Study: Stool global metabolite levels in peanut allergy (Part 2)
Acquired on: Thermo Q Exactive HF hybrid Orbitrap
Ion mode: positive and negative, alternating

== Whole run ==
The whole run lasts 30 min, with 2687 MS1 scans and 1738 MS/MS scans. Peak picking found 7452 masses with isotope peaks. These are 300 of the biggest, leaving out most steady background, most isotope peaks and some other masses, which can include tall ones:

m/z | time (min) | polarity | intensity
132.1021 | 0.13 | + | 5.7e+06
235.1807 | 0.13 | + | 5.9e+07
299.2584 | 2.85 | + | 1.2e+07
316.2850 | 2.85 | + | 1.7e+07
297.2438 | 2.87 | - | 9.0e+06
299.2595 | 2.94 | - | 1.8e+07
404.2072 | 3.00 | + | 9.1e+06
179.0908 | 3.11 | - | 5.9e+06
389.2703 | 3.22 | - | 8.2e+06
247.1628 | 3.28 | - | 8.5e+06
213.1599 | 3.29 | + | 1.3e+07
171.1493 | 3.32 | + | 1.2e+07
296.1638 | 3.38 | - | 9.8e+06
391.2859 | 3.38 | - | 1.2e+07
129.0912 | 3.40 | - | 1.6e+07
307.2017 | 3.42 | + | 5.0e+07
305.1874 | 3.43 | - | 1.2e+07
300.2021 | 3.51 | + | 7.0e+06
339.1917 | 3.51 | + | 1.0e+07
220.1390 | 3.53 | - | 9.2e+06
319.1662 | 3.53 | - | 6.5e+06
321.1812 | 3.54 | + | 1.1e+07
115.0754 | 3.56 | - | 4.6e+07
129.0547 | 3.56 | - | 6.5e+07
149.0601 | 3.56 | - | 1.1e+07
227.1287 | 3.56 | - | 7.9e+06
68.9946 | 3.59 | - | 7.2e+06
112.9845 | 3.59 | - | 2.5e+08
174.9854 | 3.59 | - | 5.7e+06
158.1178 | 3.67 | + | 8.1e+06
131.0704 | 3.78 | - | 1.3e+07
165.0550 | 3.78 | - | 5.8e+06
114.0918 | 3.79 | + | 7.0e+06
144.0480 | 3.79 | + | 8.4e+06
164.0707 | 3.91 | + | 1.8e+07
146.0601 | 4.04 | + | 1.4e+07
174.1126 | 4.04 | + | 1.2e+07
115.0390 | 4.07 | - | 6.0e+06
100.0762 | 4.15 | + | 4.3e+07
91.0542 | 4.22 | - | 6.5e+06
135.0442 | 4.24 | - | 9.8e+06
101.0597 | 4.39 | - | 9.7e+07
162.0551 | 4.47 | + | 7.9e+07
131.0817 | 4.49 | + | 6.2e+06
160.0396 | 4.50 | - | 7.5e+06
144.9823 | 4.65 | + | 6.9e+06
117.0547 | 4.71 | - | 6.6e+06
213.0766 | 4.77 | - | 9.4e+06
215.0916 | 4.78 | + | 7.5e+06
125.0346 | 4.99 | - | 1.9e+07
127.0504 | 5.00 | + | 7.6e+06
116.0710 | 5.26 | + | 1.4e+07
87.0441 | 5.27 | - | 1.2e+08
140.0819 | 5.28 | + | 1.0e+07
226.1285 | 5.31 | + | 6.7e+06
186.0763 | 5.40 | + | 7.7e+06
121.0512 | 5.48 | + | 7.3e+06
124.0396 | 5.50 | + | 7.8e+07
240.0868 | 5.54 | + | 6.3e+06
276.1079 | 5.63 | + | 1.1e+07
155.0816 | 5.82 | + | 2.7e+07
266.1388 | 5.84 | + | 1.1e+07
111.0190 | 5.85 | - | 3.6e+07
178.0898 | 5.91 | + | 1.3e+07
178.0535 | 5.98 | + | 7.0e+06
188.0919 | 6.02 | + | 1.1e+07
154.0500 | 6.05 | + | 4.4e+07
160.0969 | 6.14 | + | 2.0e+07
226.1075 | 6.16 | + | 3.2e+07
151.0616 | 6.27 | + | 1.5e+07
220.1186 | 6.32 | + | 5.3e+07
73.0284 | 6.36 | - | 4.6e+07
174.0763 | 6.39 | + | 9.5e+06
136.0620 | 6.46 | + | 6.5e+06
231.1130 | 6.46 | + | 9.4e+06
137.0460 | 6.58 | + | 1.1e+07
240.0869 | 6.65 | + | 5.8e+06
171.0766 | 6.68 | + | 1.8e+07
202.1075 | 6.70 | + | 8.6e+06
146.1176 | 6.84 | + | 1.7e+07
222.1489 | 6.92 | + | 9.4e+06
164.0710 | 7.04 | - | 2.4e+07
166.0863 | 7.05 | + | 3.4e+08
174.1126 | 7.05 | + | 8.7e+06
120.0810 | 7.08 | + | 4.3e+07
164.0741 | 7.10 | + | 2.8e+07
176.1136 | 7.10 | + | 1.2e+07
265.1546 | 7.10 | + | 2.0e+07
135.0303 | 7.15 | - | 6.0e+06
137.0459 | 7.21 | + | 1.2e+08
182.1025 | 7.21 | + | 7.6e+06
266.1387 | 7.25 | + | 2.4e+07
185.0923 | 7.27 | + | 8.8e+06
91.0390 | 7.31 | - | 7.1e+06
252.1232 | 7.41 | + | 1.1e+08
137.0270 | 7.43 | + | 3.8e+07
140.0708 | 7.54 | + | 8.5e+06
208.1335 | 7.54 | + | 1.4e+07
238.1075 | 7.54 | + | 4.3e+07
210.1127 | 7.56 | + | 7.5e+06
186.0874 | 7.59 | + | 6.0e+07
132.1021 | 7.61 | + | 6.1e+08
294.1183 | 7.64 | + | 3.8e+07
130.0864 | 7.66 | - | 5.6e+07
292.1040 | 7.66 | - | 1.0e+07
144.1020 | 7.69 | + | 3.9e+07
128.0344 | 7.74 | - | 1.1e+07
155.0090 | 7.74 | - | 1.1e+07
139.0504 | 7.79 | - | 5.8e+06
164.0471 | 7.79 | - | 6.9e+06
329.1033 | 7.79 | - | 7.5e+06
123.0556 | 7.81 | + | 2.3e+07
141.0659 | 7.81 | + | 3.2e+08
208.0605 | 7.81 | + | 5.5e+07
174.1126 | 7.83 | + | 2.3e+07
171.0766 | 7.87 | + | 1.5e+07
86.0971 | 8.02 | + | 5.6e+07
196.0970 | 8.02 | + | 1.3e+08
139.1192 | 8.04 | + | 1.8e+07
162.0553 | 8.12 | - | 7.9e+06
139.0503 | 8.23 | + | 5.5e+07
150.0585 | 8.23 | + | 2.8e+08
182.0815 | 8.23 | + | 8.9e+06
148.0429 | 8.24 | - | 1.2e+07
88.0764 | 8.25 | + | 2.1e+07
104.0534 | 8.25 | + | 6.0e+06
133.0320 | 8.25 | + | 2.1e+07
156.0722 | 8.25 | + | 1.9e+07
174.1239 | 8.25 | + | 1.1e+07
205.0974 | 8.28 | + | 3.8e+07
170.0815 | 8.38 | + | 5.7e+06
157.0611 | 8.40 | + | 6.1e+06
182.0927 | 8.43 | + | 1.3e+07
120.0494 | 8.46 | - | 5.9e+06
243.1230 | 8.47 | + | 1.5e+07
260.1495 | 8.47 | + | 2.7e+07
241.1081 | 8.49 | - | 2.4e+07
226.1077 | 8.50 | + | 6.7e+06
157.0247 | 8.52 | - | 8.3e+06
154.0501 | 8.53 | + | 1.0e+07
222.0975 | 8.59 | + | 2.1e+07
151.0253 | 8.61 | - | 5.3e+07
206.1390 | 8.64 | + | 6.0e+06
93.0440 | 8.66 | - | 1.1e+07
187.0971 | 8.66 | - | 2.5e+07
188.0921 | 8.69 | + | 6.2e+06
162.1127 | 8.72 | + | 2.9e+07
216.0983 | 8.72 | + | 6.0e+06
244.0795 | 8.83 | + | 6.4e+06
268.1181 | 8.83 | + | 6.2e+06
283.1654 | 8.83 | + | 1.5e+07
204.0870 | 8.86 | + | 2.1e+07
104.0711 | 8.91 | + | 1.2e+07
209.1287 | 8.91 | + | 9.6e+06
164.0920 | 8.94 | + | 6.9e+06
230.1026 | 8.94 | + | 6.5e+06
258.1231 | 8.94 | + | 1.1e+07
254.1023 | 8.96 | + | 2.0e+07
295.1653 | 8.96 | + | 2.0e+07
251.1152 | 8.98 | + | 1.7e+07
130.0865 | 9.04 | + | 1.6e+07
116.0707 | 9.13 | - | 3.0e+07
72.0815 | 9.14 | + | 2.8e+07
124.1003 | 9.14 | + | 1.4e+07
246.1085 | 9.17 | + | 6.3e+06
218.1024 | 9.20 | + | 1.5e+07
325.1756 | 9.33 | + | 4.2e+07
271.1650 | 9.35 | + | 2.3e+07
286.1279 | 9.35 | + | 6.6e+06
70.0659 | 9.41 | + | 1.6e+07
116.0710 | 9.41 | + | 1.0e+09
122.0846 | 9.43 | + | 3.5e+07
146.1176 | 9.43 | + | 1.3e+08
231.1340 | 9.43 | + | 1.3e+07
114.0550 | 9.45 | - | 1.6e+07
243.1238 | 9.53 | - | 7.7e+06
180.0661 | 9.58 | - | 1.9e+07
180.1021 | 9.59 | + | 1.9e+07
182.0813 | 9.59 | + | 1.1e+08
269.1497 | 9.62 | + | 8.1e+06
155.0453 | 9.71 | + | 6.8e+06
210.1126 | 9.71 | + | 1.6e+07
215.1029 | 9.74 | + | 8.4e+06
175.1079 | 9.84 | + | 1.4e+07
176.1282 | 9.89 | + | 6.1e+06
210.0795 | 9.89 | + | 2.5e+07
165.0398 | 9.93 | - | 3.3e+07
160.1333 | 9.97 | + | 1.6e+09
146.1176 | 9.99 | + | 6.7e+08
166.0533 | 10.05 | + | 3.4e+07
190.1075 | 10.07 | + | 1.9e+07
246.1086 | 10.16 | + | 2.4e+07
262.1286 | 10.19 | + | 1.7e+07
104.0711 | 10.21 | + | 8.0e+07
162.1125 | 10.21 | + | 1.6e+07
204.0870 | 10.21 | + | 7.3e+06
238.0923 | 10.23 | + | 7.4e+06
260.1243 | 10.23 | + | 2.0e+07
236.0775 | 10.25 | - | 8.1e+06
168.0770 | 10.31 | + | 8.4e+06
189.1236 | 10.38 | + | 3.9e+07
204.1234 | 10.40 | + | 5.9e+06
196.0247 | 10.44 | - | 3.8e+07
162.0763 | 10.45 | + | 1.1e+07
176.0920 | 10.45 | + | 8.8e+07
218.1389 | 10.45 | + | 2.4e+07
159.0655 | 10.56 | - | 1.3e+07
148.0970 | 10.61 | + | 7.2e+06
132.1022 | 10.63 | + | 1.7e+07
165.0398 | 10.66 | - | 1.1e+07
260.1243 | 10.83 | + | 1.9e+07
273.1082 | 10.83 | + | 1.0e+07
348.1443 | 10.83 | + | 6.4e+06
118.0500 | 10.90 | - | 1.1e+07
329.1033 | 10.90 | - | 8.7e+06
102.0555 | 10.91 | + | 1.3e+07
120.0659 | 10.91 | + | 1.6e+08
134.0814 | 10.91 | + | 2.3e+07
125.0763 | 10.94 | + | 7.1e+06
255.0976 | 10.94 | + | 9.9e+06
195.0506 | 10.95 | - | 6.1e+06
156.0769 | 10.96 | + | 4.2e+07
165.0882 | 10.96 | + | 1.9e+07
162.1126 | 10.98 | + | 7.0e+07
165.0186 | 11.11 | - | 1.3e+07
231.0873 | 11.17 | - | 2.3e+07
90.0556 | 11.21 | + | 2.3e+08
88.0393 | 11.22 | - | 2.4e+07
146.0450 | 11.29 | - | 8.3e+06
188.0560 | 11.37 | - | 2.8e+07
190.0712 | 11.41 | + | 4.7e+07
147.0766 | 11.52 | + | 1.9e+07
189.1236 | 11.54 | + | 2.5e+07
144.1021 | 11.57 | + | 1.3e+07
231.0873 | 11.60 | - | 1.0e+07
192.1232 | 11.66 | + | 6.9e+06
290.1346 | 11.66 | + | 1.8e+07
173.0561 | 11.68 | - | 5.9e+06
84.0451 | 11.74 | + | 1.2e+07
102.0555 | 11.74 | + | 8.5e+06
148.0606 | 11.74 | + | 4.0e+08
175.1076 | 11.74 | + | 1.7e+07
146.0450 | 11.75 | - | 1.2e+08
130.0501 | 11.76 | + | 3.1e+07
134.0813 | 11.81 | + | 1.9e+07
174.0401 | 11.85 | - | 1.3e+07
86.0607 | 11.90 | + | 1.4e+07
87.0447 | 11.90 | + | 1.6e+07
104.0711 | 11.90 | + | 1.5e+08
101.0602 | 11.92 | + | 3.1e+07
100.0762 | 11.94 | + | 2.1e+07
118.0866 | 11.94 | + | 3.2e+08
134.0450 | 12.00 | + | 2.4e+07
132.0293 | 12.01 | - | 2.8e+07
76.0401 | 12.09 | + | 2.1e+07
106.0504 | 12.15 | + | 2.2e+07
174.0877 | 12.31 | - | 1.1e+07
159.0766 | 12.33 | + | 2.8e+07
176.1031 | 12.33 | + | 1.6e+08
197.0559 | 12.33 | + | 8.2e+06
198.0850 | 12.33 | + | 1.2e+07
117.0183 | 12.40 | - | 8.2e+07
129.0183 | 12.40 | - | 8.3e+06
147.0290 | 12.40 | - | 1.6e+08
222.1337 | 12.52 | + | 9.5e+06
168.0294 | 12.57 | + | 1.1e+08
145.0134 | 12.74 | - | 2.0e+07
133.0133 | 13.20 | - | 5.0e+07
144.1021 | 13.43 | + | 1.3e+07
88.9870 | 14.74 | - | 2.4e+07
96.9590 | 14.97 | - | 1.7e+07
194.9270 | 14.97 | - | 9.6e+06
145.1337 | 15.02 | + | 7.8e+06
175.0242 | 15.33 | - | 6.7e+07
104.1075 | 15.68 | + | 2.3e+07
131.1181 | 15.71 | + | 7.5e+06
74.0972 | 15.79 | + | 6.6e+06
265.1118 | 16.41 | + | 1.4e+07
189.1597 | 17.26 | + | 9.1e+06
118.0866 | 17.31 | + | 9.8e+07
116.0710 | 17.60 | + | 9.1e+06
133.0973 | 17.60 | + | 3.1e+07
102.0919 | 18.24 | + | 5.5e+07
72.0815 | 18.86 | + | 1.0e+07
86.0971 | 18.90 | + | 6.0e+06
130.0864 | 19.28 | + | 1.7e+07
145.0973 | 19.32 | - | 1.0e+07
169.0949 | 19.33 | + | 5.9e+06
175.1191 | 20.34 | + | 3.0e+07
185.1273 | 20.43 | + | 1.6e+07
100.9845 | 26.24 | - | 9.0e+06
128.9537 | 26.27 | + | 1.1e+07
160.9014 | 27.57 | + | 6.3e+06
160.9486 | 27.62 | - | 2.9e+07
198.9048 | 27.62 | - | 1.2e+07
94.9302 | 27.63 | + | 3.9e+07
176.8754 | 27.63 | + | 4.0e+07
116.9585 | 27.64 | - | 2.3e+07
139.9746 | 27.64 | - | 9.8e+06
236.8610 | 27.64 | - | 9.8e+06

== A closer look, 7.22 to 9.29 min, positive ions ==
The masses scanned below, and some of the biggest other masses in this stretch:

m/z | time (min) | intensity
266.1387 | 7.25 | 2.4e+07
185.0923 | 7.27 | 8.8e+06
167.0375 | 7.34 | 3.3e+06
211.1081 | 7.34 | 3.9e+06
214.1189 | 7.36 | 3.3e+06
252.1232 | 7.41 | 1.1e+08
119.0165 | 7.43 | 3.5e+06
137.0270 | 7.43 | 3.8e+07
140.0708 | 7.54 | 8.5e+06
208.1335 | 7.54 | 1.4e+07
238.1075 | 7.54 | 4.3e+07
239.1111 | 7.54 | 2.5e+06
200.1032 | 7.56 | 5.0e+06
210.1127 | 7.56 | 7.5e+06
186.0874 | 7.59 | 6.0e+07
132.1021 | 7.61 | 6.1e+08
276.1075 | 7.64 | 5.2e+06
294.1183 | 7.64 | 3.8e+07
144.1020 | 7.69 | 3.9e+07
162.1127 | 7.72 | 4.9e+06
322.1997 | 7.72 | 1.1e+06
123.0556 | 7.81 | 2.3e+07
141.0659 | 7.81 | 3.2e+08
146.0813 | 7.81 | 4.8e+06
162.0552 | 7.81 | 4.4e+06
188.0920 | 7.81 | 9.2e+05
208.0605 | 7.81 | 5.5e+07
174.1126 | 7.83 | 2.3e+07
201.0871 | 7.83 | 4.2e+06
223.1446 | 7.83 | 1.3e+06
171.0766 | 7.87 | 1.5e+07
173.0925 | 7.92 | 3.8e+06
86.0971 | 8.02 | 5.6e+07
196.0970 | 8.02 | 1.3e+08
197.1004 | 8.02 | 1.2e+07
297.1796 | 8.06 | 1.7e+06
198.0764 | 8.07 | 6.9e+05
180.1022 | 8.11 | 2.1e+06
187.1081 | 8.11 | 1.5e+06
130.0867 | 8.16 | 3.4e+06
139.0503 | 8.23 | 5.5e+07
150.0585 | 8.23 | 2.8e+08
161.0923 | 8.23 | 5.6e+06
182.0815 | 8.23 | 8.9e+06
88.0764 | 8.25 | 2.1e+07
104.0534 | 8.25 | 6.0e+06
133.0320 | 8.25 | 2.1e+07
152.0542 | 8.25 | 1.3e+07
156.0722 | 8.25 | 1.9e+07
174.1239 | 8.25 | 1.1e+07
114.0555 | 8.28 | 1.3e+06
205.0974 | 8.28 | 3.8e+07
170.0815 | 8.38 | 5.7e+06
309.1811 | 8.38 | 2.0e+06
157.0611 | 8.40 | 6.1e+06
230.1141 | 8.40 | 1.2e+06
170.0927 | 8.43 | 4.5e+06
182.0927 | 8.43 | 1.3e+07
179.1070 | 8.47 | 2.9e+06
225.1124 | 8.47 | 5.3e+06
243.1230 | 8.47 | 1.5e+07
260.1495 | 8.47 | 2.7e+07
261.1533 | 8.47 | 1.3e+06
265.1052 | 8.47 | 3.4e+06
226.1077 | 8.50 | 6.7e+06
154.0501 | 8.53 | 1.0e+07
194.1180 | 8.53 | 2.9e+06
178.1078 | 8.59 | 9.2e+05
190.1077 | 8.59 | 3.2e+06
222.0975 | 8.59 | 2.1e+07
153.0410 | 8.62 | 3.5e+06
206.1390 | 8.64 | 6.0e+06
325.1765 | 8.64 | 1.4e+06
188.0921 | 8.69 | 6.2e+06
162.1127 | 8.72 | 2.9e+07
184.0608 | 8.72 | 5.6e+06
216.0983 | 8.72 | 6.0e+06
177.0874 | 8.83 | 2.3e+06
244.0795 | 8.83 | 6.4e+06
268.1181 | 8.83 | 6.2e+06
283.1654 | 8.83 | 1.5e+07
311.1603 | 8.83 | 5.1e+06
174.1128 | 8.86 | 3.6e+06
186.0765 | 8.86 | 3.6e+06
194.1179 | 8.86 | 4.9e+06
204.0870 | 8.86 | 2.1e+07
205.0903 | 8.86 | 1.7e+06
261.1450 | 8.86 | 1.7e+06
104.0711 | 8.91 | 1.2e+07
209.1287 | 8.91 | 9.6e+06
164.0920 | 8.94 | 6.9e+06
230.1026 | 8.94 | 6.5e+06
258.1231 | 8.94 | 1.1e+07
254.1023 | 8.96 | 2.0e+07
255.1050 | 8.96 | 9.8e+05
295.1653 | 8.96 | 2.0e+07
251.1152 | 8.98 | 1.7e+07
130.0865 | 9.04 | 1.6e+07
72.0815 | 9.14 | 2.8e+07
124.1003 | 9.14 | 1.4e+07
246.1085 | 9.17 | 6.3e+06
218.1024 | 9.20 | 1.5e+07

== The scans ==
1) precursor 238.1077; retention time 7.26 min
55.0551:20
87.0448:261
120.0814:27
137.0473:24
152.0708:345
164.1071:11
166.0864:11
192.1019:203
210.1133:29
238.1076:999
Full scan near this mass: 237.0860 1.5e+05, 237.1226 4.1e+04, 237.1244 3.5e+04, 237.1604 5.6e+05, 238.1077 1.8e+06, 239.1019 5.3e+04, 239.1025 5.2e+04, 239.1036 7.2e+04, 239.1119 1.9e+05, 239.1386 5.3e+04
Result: Ion formula C12H16NO4+; adduct and structure open.
Fragment ions: 55.0551 = C4H7+ (C8H9NO4 lost); 87.0448 = C4H7O2+ (C8H9NO2 lost); 120.0814 = C8H10N+ (C4H6O4 lost); 152.0708 = C8H10NO2+ (C4H6O2 lost); 192.1019 = C11H14NO2+ (CH2O2 lost); 210.1133 = C11H16NO3+ (CO lost); 238.1076 = C12H16NO4+ precursor

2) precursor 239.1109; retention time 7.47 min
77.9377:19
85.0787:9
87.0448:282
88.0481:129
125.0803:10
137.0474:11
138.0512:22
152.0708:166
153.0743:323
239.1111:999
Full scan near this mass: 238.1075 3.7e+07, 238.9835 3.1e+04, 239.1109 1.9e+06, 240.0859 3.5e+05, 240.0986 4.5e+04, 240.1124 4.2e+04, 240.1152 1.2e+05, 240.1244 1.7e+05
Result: Small ions: 87.0448 C4H7O2+. Formula: undetermined. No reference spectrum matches.

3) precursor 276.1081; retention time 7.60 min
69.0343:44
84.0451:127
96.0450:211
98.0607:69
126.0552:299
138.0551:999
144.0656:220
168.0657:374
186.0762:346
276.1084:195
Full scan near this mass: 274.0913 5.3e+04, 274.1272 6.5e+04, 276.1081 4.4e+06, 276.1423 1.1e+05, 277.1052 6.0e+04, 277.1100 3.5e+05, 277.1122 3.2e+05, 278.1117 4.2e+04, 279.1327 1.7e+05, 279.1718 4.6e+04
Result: Ion formula C11H18NO7+; adduct and structure open. Class: Organooxygen compounds.
Fragment ions: 69.0343 = C4H5O+; 84.0451 = C4H6NO+ (C7H12O6 lost); 96.0450 = C5H6NO+ (C6H12O6 lost); 98.0607 = C5H8NO+ (C6H10O6 lost); 126.0552 = C6H8NO2+ (C5H10O5 lost); 138.0551 = C7H8NO2+ (C4H10O5 lost); 144.0656 = C6H10NO3+ (C5H8O4 lost); 168.0657 = C8H10NO3+ (C3H8O4 lost); 186.0762 = C8H12NO4+ (C3H6O3 lost); 276.1084 = C11H18NO7+ precursor

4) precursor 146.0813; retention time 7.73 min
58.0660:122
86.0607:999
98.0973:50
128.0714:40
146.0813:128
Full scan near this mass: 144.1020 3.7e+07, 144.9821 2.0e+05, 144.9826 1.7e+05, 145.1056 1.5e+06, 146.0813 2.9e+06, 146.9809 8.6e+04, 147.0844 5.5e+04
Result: Likely 4-acetamidobutanoate, CC(=O)NCCCC(=O)O (C6H11NO3, [M+H]+).
Fragment ions: 58.0660 = C3H8N+ (C3H4O3 lost); 86.0607 = C4H8NO+ (C2H4O2 lost); 146.0813 = C6H12NO3+ precursor
Possible structures for C6H11NO3 [M+H]+ (probability): 4-acetamidobutanoate, CC(=O)NCCCC(=O)O, p=0.74; not listed, p=0.26

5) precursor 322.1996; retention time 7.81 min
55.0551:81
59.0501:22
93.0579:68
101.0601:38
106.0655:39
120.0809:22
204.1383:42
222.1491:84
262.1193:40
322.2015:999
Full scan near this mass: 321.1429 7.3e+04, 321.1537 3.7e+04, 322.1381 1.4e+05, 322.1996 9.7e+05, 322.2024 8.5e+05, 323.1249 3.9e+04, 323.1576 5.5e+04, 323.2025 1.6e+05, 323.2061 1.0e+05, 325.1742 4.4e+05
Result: Ion formula probably C18H28NO4+. The spectrum may be mixed.
Fragment ions: 55.0551 = C4H7+; 59.0501 = C3H7O+; 93.0579 = C6H7N+•; 101.0601 = C5H9O2+; 106.0655 = C7H8N+; 120.0809 = C8H10N+; 204.1383 = C13H18NO+ (C5H10O3 lost); 222.1491 = C13H20NO2+ (C5H8O2 lost); 262.1193 = C15H18O4+•; 322.2015 = C18H28NO4+ precursor

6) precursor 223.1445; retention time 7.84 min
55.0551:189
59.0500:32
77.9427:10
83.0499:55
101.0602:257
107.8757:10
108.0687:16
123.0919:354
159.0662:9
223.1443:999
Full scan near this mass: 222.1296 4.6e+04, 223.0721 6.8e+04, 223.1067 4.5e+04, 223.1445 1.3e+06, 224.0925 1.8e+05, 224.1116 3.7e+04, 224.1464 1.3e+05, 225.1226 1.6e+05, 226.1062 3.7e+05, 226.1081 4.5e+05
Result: Ion formula probably C12H19N2O2+.
Fragment ions: 55.0551 = C4H7+ (C8H12N2O2 lost); 59.0500 = C3H7O+ (C9H12N2O lost); 83.0499 = C5H7O+ (C7H12N2O lost); 101.0602 = C5H9O2+ (C7H10N2 lost); 123.0919 = C7H11N2+ (C5H8O2 lost); 223.1443 = C12H19N2O2+ precursor

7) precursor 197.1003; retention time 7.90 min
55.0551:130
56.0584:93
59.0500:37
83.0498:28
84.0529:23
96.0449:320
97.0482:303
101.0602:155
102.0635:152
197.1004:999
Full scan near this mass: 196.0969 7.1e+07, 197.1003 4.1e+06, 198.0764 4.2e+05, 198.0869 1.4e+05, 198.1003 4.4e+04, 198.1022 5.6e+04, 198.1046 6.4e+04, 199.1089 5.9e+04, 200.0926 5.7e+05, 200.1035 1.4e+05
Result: Ion formula C10H14NO3+; adduct and structure open. The selected precursor is its M+1 isotope peak.

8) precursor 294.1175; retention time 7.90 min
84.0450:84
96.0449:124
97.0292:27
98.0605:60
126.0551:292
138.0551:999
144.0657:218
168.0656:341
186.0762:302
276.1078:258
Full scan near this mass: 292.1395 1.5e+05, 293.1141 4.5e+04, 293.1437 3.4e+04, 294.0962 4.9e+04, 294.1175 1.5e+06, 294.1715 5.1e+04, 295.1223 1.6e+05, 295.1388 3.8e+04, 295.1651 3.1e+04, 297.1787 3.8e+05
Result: Level 2: N-Acetylmuramic Acid | C11H19NO8 | [M+H]+ | CC(=O)NC1C(O)OC(CO)C(O)C1OC(C)C(=O)O. (Organic oxygen compounds > Organooxygen compounds).
Fragment ions: 84.0450 = C4H6NO+; 96.0449 = C5H6NO+ (C6H14O7 lost); 97.0292 = C5H5O2+ (C6H15NO6 lost); 98.0605 = C5H8NO+ (C6H12O7 lost); 126.0551 = C6H8NO2+ (C5H12O6 lost); 138.0551 = C7H8NO2+; 144.0657 = C6H10NO3+ (C5H10O5 lost); 168.0656 = C8H10NO3+; 186.0762 = C8H12NO4+ (C3H8O4 lost); 276.1078 = C11H18NO7+ (H2O lost)

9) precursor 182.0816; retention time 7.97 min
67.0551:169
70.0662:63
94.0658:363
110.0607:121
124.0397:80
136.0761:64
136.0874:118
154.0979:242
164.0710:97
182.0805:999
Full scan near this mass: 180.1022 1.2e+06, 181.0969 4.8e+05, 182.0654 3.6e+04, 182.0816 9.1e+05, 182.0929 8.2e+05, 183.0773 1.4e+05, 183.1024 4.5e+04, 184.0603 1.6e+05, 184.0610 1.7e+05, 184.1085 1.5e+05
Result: Ion formula C9H12NO3+; adduct and structure open.
Fragment ions: 67.0551 = C5H7+ (C4H5NO3 lost); 70.0662 = C4H8N+ (C5H4O3 lost); 94.0658 = C6H8N+ (C3H4O3 lost); 110.0607 = C6H8NO+ (C3H4O2 lost); 124.0397 = C6H6NO2+ (C3H6O lost); 136.0761 = C8H10NO+ (CH2O2 lost); 164.0710 = C9H10NO2+ (H2O lost); 182.0805 = C9H12NO3+ precursor

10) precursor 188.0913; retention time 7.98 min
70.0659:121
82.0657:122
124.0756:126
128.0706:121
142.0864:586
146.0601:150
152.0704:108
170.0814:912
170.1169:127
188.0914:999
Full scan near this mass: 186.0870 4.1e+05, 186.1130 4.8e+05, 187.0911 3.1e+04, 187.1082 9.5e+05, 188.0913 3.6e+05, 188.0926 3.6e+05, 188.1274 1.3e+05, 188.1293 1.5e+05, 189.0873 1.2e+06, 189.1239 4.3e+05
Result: Ion C8H14NO4+, likely [M+H]+ of C8H13NO4; structure open. Class: Carboxylic acids and derivatives.
Fragment ions: 70.0659 = C4H8N+ (C4H6O4 lost); 82.0657 = C5H8N+ (C3H6O4 lost); 124.0756 = C7H10NO+ (CH2O2 + H2O lost); 128.0706 = C6H10NO2+ (C2H4O2 lost); 142.0864 = C7H12NO2+ (CH2O2 lost); 152.0704 = C8H10NO2+ (2 H2O lost); 170.0814 = C8H12NO3+ (H2O lost); 188.0914 = C8H14NO4+ precursor

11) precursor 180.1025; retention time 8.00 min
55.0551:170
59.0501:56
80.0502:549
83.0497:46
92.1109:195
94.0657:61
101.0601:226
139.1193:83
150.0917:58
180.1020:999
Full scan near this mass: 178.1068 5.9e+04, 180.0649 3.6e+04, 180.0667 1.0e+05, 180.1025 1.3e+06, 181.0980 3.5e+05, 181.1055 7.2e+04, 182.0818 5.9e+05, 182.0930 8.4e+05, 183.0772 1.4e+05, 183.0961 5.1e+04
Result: Ion formula C10H14NO2+; adduct and structure open.
Fragment ions: 55.0551 = C4H7+ (C6H7NO2 lost); 59.0501 = C3H7O+ (C7H7NO lost); 80.0502 = C5H6N+ (C5H8O2 lost); 83.0497 = C5H7O+ (C5H7NO lost); 94.0657 = C6H8N+ (C4H6O2 lost); 101.0601 = C5H9O2+ (C5H5N lost); 150.0917 = C9H12NO+ (CH2O lost); 180.1020 = C10H14NO2+ precursor
Possible structures for C10H14NO2 [M]+ (probability): carboxybutylpyridinium, O=C(O)CCCC[n+]1ccccc1, p=0.29; not listed, p=0.71

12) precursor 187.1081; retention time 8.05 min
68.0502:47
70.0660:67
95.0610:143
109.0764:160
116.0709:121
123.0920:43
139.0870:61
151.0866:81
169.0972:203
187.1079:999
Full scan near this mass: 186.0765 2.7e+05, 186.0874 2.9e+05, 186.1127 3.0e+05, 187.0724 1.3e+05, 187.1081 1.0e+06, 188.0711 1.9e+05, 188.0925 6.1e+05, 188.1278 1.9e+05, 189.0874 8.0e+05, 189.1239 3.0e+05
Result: Ion C8H15N2O3+, likely [M+H]+ of C8H14N2O3; structure open.
Fragment ions: 68.0502 = C4H6N+ (C4H9NO3 lost); 70.0660 = C4H8N+ (C4H7NO3 lost); 95.0610 = C5H7N2+ (C3H8O3 lost); 109.0764 = C6H9N2+ (C2H6O3 lost); 116.0709 = C5H10NO2+ (C3H5NO lost); 123.0920 = C7H11N2+ (CH2O2 + H2O lost); 139.0870 = C7H11N2O+ (CH4O2 lost); 151.0866 = C8H11N2O+ (2 H2O lost); 169.0972 = C8H13N2O2+ (H2O lost); 187.1079 = C8H15N2O3+ precursor
Possible structures for C8H14N2O3 [M+H]+ (probability): Cn1cncc1CC(O)C(O)CO (in silico), p=0.08; 4-(1,2-dihydropyrazin-3-yl)butane-1,2,3-triol, OCC(O)C(O)CC1=NC=CNC1, p=0.03; not listed, p=0.89

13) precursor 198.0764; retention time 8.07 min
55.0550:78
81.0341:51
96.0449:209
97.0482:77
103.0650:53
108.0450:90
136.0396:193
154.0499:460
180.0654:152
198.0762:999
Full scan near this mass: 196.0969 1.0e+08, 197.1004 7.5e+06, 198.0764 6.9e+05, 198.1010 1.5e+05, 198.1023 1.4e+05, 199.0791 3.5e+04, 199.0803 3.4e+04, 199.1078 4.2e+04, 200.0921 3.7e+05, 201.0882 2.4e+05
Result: Ion formula probably C9H12NO4+.
Fragment ions: 55.0550 = C4H7+ (C5H5NO4 lost); 81.0341 = C5H5O+ (C4H7NO3 lost); 96.0449 = C5H6NO+ (C4H6O3 lost); 108.0450 = C6H6NO+ (C3H6O3 lost); 136.0396 = C7H6NO2+ (C2H6O2 lost); 154.0499 = C7H8NO3+ (C2H4O lost); 180.0654 = C9H10NO3+ (H2O lost); 198.0762 = C9H12NO4+ precursor

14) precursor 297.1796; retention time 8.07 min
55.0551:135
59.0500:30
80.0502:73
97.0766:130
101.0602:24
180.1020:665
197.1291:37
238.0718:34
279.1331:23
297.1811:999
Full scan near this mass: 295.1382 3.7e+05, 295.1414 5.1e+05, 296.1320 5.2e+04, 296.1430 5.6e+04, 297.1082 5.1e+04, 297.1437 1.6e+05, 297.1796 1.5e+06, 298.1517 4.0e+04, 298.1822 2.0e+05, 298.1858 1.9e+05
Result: Small ions: 97.0766 C5H9N2+, 80.0502 C5H6N+, 55.0551 C4H7+. Formula: undetermined. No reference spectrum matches.

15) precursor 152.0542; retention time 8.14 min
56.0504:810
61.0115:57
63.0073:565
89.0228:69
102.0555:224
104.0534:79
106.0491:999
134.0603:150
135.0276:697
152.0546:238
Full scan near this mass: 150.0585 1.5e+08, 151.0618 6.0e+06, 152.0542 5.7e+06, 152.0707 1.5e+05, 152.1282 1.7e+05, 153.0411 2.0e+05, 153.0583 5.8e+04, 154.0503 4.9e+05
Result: Neutral losses: NH3 to 135.0276, CH2O2 to 106.0491. Small ions: 102.0555 C4H8NO2+, 89.0228 C3H5O3+. Formula: undetermined. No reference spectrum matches.

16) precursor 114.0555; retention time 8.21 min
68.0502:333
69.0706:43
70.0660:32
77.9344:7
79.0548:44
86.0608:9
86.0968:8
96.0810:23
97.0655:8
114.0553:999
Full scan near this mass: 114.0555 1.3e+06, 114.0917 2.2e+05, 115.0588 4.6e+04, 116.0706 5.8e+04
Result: Ion C5H8NO2+, likely [M+H]+ of C5H7NO2; structure open. Class: Carboxylic acids and derivatives.
Fragment ions: 68.0502 = C4H6N+ (CH2O2 lost); 70.0660 = C4H8N+ (CO2 lost); 114.0553 = C5H8NO2+ precursor
Possible structures (probability): 1-Pyrroline-5-carboxylic acid, O=C(O)C1CCC=N1 as [M+H]+, p=0.25; 4-hydroxyproline, O=C(O)C1CC(O)CN1 as [M+H-H2O]+, p=0.10; Propargylglycine, C#CCC(N)C(=O)O as [M+H]+, p=0.06; not listed, p=0.59

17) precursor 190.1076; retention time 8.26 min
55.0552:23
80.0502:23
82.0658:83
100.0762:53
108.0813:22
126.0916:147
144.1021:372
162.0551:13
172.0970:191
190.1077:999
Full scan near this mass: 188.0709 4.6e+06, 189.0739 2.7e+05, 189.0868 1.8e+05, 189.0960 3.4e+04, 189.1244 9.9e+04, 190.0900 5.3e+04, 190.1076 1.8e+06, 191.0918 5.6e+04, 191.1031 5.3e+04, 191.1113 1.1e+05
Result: Ion formula C8H16NO4+; adduct and structure open. Class: Carboxylic acids and derivatives.
Fragment ions: 55.0552 = C4H7+ (C4H9NO4 lost); 80.0502 = C5H6N+; 82.0658 = C5H8N+ (C3H8O4 lost); 100.0762 = C5H10NO+ (C3H6O3 lost); 108.0813 = C7H10N+; 126.0916 = C7H12NO+ (CH2O2 + H2O lost); 144.1021 = C7H14NO2+ (CH2O2 lost); 172.0970 = C8H14NO3+ (H2O lost); 190.1077 = C8H16NO4+ precursor

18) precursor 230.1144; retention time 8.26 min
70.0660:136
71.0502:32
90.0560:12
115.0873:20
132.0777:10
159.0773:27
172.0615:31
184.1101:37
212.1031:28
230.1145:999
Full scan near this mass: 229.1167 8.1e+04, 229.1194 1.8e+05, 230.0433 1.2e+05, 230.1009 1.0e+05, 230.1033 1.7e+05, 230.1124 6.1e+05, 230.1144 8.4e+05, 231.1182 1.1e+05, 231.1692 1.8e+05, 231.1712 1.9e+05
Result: Ion formula C9H16N3O4+; adduct and structure open. Class: Carboxylic acids and derivatives.
Fragment ions: 70.0660 = C4H8N+ (C5H8N2O4 lost); 71.0502 = C4H7O+ (C5H9N3O3 lost); 90.0560 = C3H8NO2+ (C6H8N2O2 lost); 115.0873 = C5H11N2O+ (C4H5NO3 lost); 132.0777 = C4H10N3O2+ (C5H6O2 lost); 159.0773 = C6H11N2O3+ (C3H5NO lost); 172.0615 = C7H10NO4+ (C2H6N2 lost); 212.1031 = C9H14N3O3+ (H2O lost); 230.1145 = C9H16N3O4+ precursor

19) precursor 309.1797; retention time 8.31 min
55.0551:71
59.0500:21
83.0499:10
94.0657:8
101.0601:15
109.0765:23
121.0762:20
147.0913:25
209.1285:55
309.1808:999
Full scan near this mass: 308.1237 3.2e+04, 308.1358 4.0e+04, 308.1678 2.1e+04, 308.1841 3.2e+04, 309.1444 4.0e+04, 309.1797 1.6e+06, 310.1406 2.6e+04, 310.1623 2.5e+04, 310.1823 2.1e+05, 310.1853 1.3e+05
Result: Ion formula probably C16H25N2O4+.
Fragment ions: 55.0551 = C4H7+; 59.0500 = C3H7O+; 83.0499 = C5H7O+; 94.0657 = C6H8N+; 101.0601 = C5H9O2+; 109.0765 = C6H9N2+; 121.0762 = C7H9N2+ (C9H16O4 lost); 147.0913 = C9H11N2+ (C7H14O4 lost); 209.1285 = C11H17N2O2+ (C5H8O2 lost); 309.1808 = C16H25N2O4+ precursor

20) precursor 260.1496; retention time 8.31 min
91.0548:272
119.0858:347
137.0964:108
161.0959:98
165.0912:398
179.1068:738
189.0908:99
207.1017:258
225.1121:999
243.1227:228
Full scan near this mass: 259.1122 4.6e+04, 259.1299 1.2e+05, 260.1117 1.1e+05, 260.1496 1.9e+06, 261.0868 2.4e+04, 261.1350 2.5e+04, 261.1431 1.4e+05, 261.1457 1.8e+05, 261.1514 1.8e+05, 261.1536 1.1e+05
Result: Ion formula C12H22NO5+; adduct and structure open.
Fragment ions: 91.0548 = C7H7+; 119.0858 = C9H11+; 137.0964 = C9H13O+ (C3H9NO4 lost); 161.0959 = C11H13O+; 165.0912 = C10H13O2+; 179.1068 = C11H15O2+; 189.0908 = C12H13O2+; 207.1017 = C12H15O3+ (2 H2O + NH3 lost); 225.1121 = C12H17O4+ (H2O + NH3 lost); 243.1227 = C12H19O5+ (NH3 lost)

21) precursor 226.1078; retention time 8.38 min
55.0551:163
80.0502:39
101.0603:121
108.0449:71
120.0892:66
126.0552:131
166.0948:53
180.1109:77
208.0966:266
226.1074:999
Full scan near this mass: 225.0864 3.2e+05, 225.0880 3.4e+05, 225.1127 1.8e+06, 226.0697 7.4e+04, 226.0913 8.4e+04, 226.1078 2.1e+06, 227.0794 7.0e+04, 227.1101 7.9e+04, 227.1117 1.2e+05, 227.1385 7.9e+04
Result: Ion C11H16NO4+, likely [M+H]+ of C11H15NO4; structure open.
Fragment ions: 55.0551 = C4H7+ (C7H9NO4 lost); 80.0502 = C5H6N+ (C6H10O4 lost); 101.0603 = C5H9O2+ (C6H7NO2 lost); 108.0449 = C6H6NO+ (C5H10O3 lost); 126.0552 = C6H8NO2+ (C5H8O2 lost); 208.0966 = C11H14NO3+ (H2O lost); 226.1074 = C11H16NO4+ precursor

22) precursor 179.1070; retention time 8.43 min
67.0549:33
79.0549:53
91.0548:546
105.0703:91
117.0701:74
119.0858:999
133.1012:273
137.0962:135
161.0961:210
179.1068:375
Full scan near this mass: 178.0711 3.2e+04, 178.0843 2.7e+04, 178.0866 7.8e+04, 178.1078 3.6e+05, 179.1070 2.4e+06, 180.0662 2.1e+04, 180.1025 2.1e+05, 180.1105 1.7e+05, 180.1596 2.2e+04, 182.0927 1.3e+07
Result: Comes out with scan 20, whose fragments include this mass, so it may be a piece formed before the scan. Going by this scan only: Level 3: related to the [M+H-H2O]+ ion of 3-hydroxy-4,6-nonadienoic acid, CCC=CC=CC(O)CC(=O)O, with +C2H2 (+26.0157 Da). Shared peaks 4, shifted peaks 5. That gives C11H15O2+. Probably C2H2 more (two carbons and a double bond); the site is not known. The link is tentative.
Fragment ions: 67.0549 = C5H7+ (C6H8O2 lost); 79.0549 = C6H7+ (C5H8O2 lost); 91.0548 = C7H7+ (C4H8O2 lost); 105.0703 = C8H9+ (C3H6O2 lost); 117.0701 = C9H9+ (C2H6O2 lost); 119.0858 = C9H11+ (C2H4O2 lost); 133.1012 = C10H13+ (CH2O2 lost); 137.0962 = C9H13O+ (C2H2O lost); 161.0961 = C11H13O+ (H2O lost); 179.1068 = C11H15O2+ precursor

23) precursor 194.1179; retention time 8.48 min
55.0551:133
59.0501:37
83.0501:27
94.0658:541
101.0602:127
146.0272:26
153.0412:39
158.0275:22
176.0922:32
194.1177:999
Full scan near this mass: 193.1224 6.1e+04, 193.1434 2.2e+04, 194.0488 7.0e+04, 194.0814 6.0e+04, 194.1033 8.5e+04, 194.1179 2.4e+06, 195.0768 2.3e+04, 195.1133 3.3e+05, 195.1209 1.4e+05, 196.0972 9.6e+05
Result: Ion formula C11H16NO2+; adduct and structure open.
Fragment ions: 55.0551 = C4H7+ (C7H9NO2 lost); 59.0501 = C3H7O+ (C8H9NO lost); 83.0501 = C5H7O+ (C6H9NO lost); 94.0658 = C6H8N+ (C5H8O2 lost); 101.0602 = C5H9O2+ (C6H7N lost); 194.1177 = C11H16NO2+ precursor

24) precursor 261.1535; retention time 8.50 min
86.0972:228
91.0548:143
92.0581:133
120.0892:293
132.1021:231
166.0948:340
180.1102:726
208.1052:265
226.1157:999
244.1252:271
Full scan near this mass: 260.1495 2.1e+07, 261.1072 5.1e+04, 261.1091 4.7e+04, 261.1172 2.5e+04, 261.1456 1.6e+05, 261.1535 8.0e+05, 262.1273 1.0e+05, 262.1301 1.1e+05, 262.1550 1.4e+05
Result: Neutral losses: H2O + NH3 to 226.1157. Small ions: 132.1021 C6H14NO2+. Formula: undetermined. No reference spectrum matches.

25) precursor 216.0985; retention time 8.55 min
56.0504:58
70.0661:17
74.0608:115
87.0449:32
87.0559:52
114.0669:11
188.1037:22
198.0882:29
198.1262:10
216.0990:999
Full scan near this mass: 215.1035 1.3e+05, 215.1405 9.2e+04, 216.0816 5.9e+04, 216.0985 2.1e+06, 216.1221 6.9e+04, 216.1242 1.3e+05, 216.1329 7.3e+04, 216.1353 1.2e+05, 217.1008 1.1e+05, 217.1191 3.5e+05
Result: Ion formula probably C8H14N3O4+. This scan alone may not settle the call.
Fragment ions: 56.0504 = C3H6N+ (C5H8N2O4 lost); 70.0661 = C4H8N+ (C4H6N2O4 lost); 74.0608 = C3H8NO+ (C5H6N2O3 lost); 87.0449 = C4H7O2+ (C4H7N3O2 lost); 87.0559 = C3H7N2O+ (C5H7NO3 lost); 114.0669 = C4H8N3O+ (C4H6O3 lost); 188.1037 = C7H14N3O3+ (CO lost); 198.0882 = C8H12N3O3+ (H2O lost); 216.0990 = C8H14N3O4+ precursor

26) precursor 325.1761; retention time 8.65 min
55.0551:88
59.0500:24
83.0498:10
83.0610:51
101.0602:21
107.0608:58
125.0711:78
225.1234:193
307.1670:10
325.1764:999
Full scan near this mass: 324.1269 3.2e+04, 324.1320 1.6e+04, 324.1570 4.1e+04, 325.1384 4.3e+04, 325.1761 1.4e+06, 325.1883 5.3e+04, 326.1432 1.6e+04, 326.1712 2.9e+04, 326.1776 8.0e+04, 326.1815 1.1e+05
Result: Formula C16H24N2O5 ([M+H]+), rings plus double bonds: 6. No structure assigned.
Fragment ions: 55.0551 = C4H7+; 59.0500 = C3H7O+; 83.0498 = C5H7O+; 83.0610 = C4H7N2+; 101.0602 = C5H9O2+; 107.0608 = C6H7N2+; 125.0711 = C6H9N2O+; 225.1234 = C11H17N2O3+ (C5H8O2 lost); 307.1670 = C16H23N2O4+ (H2O lost); 325.1764 = C16H25N2O5+ precursor

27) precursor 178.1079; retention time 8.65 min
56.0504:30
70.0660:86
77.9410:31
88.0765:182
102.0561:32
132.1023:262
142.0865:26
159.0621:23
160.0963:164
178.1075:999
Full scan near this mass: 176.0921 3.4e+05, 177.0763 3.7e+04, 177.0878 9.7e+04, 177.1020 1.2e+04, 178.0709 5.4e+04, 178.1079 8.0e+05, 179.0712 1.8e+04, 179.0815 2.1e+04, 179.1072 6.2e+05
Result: Ion C7H16NO4+, likely [M+H]+ of C7H15NO4; structure open. Class: Carboxylic acids and derivatives.
Fragment ions: 56.0504 = C3H6N+ (C4H10O4 lost); 70.0660 = C4H8N+ (C3H8O4 lost); 88.0765 = C4H10NO+ (C3H6O3 lost); 102.0561 = C4H8NO2+ (C3H8O2 lost); 132.1023 = C6H14NO2+ (CH2O2 lost); 142.0865 = C7H12NO2+ (2 H2O lost); 160.0963 = C7H14NO3+ (H2O lost); 178.1075 = C7H16NO4+ precursor

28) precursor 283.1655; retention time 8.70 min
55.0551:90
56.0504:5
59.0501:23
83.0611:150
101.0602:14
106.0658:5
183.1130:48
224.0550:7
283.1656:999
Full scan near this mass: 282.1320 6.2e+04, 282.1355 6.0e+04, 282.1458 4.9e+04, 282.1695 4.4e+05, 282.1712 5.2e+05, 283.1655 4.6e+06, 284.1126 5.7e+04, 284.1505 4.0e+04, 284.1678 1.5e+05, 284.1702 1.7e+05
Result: Formula C14H22N2O4 ([M+H]+), rings plus double bonds: 5. No structure assigned.
Fragment ions: 55.0551 = C4H7+; 59.0501 = C3H7O+; 83.0611 = C4H7N2+; 101.0602 = C5H9O2+ (C9H14N2O2 lost); 183.1130 = C9H15N2O2+ (C5H8O2 lost); 283.1656 = C14H23N2O4+ precursor

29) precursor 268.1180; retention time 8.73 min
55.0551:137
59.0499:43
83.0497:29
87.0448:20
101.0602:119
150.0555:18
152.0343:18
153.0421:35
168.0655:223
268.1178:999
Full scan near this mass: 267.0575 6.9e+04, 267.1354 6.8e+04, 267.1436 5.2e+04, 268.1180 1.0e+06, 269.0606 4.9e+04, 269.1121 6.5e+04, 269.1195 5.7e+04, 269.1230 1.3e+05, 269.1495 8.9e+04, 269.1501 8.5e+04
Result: C13H18NO5+ fits the precursor's mass; [M+H]+ of C13H17NO5. Structure not assigned.
Fragment ions: 55.0551 = C4H7+; 59.0499 = C3H7O+; 83.0497 = C5H7O+ (C8H11NO4 lost); 87.0448 = C4H7O2+ (C9H11NO3 lost); 101.0602 = C5H9O2+ (C8H9NO3 lost); 150.0555 = C8H8NO2+ (C5H10O3 lost); 152.0343 = C7H6NO3+ (C6H12O2 lost); 153.0421 = C7H7NO3+•; 168.0655 = C8H10NO3+ (C5H8O2 lost); 268.1178 = C13H18NO5+ precursor

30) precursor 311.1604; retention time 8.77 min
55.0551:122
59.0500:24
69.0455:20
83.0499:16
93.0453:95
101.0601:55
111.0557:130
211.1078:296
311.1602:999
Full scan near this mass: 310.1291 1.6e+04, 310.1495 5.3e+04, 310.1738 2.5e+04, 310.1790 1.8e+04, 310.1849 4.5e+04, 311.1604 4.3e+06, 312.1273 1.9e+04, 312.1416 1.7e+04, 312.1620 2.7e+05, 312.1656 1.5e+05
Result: Best formula C15H22N2O5 as [M+H]+; not identified further.
Fragment ions: 55.0551 = C4H7+; 59.0500 = C3H7O+; 69.0455 = C3H5N2+; 83.0499 = C5H7O+; 93.0453 = C5H5N2+; 101.0601 = C5H9O2+; 111.0557 = C5H7N2O+; 211.1078 = C10H15N2O3+ (C5H8O2 lost); 311.1602 = C15H23N2O5+ precursor

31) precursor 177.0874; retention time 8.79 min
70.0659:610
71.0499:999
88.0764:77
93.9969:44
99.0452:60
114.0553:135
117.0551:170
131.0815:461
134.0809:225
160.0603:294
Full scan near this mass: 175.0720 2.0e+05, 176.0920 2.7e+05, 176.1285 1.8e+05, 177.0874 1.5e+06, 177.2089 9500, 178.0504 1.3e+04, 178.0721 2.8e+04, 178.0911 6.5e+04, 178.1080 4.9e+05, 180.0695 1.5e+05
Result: Ion C6H13N2O4+, likely [M+H]+ of C6H12N2O4; structure open.
Fragment ions: 70.0659 = C4H8N+ (C2H5NO4 lost); 71.0499 = C4H7O+ (C2H6N2O3 lost); 88.0764 = C4H10NO+ (C2H3NO3 lost); 99.0452 = C5H7O2+ (CH6N2O2 lost); 114.0553 = C5H8NO2+ (CH5NO2 lost); 117.0551 = C5H9O3+ (CH4N2O lost); 131.0815 = C5H11N2O2+ (CH2O2 lost); 134.0809 = C5H12NO3+ (HNCO lost); 160.0603 = C6H10NO4+ (NH3 lost)
Possible structures for C6H12N2O4 [M+H]+ (probability): NC(=O)OCCCC(N)C(=O)O (in silico), p=0.14; 5-(carbamoylamino)-2-hydroxypentanoic acid, NC(=O)NCCCC(O)C(=O)O (in silico), p=0.09; not listed, p=0.77

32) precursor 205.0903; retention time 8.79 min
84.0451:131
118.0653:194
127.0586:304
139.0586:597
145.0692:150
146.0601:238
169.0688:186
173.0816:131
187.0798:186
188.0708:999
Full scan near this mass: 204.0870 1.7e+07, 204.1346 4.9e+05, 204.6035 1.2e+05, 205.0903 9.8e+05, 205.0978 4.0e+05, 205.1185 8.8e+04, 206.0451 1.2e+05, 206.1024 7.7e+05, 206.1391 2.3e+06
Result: Neutral losses: H2O to 187.0798, 2 H2O to 169.0688, C2H4O2 to 145.0692. Formula: undetermined. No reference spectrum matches.

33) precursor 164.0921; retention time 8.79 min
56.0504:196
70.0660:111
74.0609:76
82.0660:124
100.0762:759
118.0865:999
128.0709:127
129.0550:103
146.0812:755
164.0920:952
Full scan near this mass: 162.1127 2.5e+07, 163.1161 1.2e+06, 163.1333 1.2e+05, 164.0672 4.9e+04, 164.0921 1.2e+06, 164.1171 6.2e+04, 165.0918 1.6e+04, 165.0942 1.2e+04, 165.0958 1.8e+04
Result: Ion formula C6H14NO4+; adduct and structure open. Class: Carboxylic acids and derivatives.
Fragment ions: 56.0504 = C3H6N+ (C3H8O4 lost); 70.0660 = C4H8N+ (C2H6O4 lost); 74.0609 = C3H8NO+ (C3H6O3 lost); 82.0660 = C5H8N+; 100.0762 = C5H10NO+ (CH2O2 + H2O lost); 118.0865 = C5H12NO2+ (CH2O2 lost); 128.0709 = C6H10NO2+ (2 H2O lost); 129.0550 = C6H9O3+ (H2O + NH3 lost); 146.0812 = C6H12NO3+ (H2O lost); 164.0920 = C6H14NO4+ precursor

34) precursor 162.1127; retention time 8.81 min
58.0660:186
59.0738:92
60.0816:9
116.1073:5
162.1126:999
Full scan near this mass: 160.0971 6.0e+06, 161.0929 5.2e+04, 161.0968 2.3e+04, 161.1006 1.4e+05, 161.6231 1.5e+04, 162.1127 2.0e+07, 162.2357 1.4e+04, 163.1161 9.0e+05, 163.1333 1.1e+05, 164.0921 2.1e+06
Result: Ion formula C7H16NO3+; adduct and structure open.
Fragment ions: 58.0660 = C3H8N+ (C4H8O3 lost); 60.0816 = C3H10N+ (C4H6O3 lost); 162.1126 = C7H16NO3+ precursor

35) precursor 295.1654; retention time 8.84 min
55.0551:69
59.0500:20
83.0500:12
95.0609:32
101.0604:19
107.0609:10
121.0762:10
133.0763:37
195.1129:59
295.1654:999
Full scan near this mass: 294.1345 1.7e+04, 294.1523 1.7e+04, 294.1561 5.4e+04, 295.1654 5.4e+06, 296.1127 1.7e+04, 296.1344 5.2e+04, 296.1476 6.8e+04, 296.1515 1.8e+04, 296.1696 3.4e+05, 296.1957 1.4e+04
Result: [M+H]+ of C15H22N2O4; a weak lead is H-Tyr-Leu-OH, CC(C)CC(NC(=O)C(N)Cc1ccc(O)cc1)C(=O)O or something close to it. The call may need more than this one scan.
Fragment ions: 55.0551 = C4H7+; 59.0500 = C3H7O+; 83.0500 = C5H7O+; 95.0609 = C5H7N2+; 101.0604 = C5H9O2+ (C10H14N2O2 lost); 107.0609 = C6H7N2+ (C9H16O4 lost); 121.0762 = C7H9N2+ (C8H14O4 lost); 133.0763 = C8H9N2+ (C7H14O4 lost); 195.1129 = C10H15N2O2+ (C5H8O2 lost); 295.1654 = C15H23N2O4+ precursor

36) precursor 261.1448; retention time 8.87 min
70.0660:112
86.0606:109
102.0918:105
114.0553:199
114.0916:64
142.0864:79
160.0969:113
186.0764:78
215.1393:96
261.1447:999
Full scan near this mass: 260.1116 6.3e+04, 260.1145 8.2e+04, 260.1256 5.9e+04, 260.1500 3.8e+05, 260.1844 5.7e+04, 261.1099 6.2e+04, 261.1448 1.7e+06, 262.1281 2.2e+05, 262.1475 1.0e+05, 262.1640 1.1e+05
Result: Ion C11H21N2O5+, likely [M+H]+ of C11H20N2O5; structure open. Class: Carboxylic acids and derivatives.
Fragment ions: 70.0660 = C4H8N+ (C7H13NO5 lost); 86.0606 = C4H8NO+ (C7H13NO4 lost); 102.0918 = C5H12NO+ (C6H9NO4 lost); 114.0553 = C5H8NO2+ (C6H13NO3 lost); 114.0916 = C6H12NO+ (C5H9NO4 lost); 142.0864 = C7H12NO2+ (C4H9NO3 lost); 160.0969 = C7H14NO3+ (C4H7NO2 lost); 186.0764 = C8H12NO4+ (C3H9NO lost); 215.1393 = C10H19N2O3+ (CH2O2 lost); 261.1447 = C11H21N2O5+ precursor
Possible structures for C11H20N2O5 [M+H]+ (probability): O=C(O)C(CCN1CCC1C(=O)O)NCCCO (in silico), p=0.16; not listed, p=0.84

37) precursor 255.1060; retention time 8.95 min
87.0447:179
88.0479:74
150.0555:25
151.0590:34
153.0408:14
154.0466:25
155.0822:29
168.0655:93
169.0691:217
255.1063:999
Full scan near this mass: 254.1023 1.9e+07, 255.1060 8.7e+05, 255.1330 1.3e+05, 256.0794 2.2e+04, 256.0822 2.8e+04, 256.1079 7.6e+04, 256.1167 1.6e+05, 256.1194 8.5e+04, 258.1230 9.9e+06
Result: Small ions: 87.0447 C4H7O2+. Formula: undetermined. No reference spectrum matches.

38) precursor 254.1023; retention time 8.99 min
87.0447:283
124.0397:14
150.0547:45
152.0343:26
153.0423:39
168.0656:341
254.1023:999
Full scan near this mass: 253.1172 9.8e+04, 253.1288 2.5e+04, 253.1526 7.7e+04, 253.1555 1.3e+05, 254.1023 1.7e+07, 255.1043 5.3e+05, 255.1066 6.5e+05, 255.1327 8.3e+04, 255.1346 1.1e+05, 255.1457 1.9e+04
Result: Ion formula probably C12H16NO5+.
Fragment ions: 87.0447 = C4H7O2+ (C8H9NO3 lost); 124.0397 = C6H6NO2+ (C6H10O3 lost); 150.0547 = C8H8NO2+ (C4H8O3 lost); 152.0343 = C7H6NO3+ (C5H10O2 lost); 153.0423 = C7H7NO3+•; 168.0656 = C8H10NO3+ (C4H6O2 lost); 254.1023 = C12H16NO5+ precursor

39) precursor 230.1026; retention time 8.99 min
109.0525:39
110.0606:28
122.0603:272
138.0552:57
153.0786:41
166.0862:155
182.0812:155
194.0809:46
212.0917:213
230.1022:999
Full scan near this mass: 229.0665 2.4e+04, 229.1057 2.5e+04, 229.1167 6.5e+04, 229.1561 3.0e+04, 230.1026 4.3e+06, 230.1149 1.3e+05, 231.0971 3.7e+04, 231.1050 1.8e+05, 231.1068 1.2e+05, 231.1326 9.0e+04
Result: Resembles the [M+H]+ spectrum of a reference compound (OCC(O)CNc1ccc(O)cc1, m/z 184.0968); the precursor differs by +CH2O2. 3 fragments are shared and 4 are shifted. Formula C10H15NO5, [M+H]+. Treat the relationship as a lead only.
Fragment ions: 109.0525 = C6H7NO+•; 110.0606 = C6H8NO+ (C4H8O4 lost); 122.0603 = C7H8NO+ (C3H8O4 lost); 138.0552 = C7H8NO2+ (C3H8O3 lost); 166.0862 = C9H12NO2+ (CH2O2 + H2O lost); 182.0812 = C9H12NO3+ (CH4O2 lost); 194.0809 = C10H12NO3+ (2 H2O lost); 212.0917 = C10H14NO4+ (H2O lost); 230.1022 = C10H16NO5+ precursor

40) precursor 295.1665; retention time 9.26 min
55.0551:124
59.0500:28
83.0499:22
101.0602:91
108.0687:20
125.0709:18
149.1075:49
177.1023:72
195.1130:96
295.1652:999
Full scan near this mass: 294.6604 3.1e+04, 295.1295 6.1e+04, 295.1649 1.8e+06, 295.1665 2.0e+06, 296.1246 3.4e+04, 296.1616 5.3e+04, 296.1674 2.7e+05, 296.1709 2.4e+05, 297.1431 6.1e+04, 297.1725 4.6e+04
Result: Ion formula C15H23N2O4+; adduct and structure open.
Fragment ions: 55.0551 = C4H7+; 59.0500 = C3H7O+; 83.0499 = C5H7O+; 101.0602 = C5H9O2+ (C10H14N2O2 lost); 108.0687 = C6H8N2+•; 125.0709 = C6H9N2O+ (C9H14O3 lost); 149.1075 = C9H13N2+ (C6H10O4 lost); 177.1023 = C10H13N2O+ (C5H10O3 lost); 195.1130 = C10H15N2O2+ (C5H8O2 lost); 295.1652 = C15H23N2O4+ precursor

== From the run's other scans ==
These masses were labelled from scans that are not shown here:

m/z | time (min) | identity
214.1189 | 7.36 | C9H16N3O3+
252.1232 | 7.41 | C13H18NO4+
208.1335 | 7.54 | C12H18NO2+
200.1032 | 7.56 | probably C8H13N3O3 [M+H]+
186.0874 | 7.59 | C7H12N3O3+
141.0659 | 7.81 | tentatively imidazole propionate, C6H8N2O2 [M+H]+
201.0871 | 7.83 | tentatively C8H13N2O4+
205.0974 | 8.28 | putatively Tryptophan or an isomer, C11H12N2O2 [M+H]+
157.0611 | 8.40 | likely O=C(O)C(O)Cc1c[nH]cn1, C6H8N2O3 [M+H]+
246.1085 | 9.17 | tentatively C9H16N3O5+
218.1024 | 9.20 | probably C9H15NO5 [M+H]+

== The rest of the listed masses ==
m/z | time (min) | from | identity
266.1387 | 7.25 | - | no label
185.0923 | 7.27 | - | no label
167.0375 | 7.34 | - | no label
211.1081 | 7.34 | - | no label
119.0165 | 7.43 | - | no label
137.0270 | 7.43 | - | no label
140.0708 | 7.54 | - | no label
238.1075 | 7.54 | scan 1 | C12H16NO4+
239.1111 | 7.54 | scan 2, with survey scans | probably an isotope peak of 238.1075
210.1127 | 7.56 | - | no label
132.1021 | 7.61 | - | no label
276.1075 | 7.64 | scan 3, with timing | probably [M+H-H2O]+ of the molecule that gives 294.1183 (putatively N-Acetylmuramic Acid)
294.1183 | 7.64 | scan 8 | putatively N-Acetylmuramic Acid, C11H19NO8 [M+H]+
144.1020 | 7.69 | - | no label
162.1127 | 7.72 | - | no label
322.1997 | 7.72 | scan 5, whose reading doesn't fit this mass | no label
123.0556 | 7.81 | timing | probably [M+H-H2O]+ of the molecule that gives 141.0659 (tentatively imidazole propionate)
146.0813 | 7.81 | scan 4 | likely 4-acetamidobutanoate, C6H11NO3 [M+H]+
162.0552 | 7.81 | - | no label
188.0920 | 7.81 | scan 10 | probably C8H13NO4 [M+H]+
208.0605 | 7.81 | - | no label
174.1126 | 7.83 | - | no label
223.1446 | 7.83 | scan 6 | tentatively C12H19N2O2+
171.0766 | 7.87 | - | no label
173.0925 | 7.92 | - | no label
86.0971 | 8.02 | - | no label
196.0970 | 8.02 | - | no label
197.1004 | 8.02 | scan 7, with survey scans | probably an isotope peak of 196.0970
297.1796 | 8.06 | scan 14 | no label
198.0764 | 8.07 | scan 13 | tentatively C9H12NO4+
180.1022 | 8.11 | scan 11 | C10H14NO2+
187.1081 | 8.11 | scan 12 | probably C8H14N2O3 [M+H]+
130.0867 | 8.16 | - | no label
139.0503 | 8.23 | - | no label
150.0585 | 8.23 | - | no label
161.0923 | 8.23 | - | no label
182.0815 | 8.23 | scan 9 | C9H12NO3+
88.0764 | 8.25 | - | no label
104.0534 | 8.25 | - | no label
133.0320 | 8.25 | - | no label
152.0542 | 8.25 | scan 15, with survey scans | probably an isotope peak of 150.0585
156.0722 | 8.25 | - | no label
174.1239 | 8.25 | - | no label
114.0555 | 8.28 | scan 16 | probably C5H7NO2 [M+H]+
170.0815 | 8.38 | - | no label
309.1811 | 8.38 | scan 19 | tentatively C16H25N2O4+
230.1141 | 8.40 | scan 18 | C9H16N3O4+
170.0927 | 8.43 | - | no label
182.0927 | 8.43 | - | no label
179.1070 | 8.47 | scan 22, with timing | C11H15O2+, probably an in-source fragment of the molecule that gives 260.1495 (C12H18O5)
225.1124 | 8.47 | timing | probably [M+H-H2O]+ of the molecule that gives 260.1495 (C12H18O5)
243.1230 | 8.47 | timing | probably [M+H]+ of the molecule that gives 260.1495 (C12H18O5)
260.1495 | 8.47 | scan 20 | C12H22NO5+, which with 243.1230, 265.1052, 225.1124 and 179.1070 fits [M+NH4]+ of C12H18O5
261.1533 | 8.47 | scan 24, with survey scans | probably an isotope peak of 260.1495
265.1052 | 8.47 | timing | probably [M+Na]+ of the molecule that gives 260.1495 (C12H18O5)
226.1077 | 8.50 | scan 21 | probably C11H15NO4 [M+H]+
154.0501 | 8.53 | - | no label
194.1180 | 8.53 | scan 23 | C11H16NO2+
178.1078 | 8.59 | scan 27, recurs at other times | probably C7H15NO4 [M+H]+ (perhaps background, or a peak's tail)
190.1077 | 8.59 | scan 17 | C8H16NO4+
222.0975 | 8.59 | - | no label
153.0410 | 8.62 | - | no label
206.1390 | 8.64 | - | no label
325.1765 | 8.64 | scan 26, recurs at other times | probably C16H24N2O5 [M+H]+ (perhaps background, or a peak's tail)
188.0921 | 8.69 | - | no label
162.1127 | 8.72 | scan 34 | C7H16NO3+
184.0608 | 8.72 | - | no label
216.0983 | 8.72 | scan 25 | tentatively C8H14N3O4+
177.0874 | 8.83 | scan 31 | probably C6H12N2O4 [M+H]+
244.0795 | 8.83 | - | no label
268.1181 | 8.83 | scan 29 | probably C13H17NO5 [M+H]+
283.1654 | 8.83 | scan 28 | probably C14H22N2O4 [M+H]+
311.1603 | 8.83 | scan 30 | probably C15H22N2O5 [M+H]+
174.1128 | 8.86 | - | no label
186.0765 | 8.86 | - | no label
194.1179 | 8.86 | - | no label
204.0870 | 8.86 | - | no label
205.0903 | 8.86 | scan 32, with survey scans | probably an isotope peak of 204.0870
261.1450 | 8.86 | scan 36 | probably C11H20N2O5 [M+H]+
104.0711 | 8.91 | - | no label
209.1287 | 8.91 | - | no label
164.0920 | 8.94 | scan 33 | C6H14NO4+
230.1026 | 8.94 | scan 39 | probably C10H15NO5 [M+H]+
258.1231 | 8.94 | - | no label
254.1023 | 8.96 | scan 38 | tentatively C12H16NO5+
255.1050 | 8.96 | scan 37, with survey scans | probably an isotope peak of 254.1023
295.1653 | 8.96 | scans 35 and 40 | tentatively H-Tyr-Leu-OH or an isomer, C15H22N2O4 [M+H]+
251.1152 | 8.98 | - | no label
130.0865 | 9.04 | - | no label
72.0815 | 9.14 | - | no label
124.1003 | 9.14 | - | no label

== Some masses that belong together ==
- At 7.64 min, 2 masses probably come from one molecule, putatively N-Acetylmuramic Acid (C11H19NO8): 294.1183 [M+H]+ and 276.1075 [M+H-H2O]+.
- At 7.81 min, 2 masses probably come from one molecule, tentatively imidazole propionate (C6H8N2O2): 141.0659 [M+H]+ and 123.0556 [M+H-H2O]+.
- At 8.47 min, 5 masses probably come from one molecule, C12H18O5: 260.1495 [M+NH4]+, 243.1230 [M+H]+, 265.1052 [M+Na]+, 225.1124 [M+H-H2O]+ and 179.1070 fragment.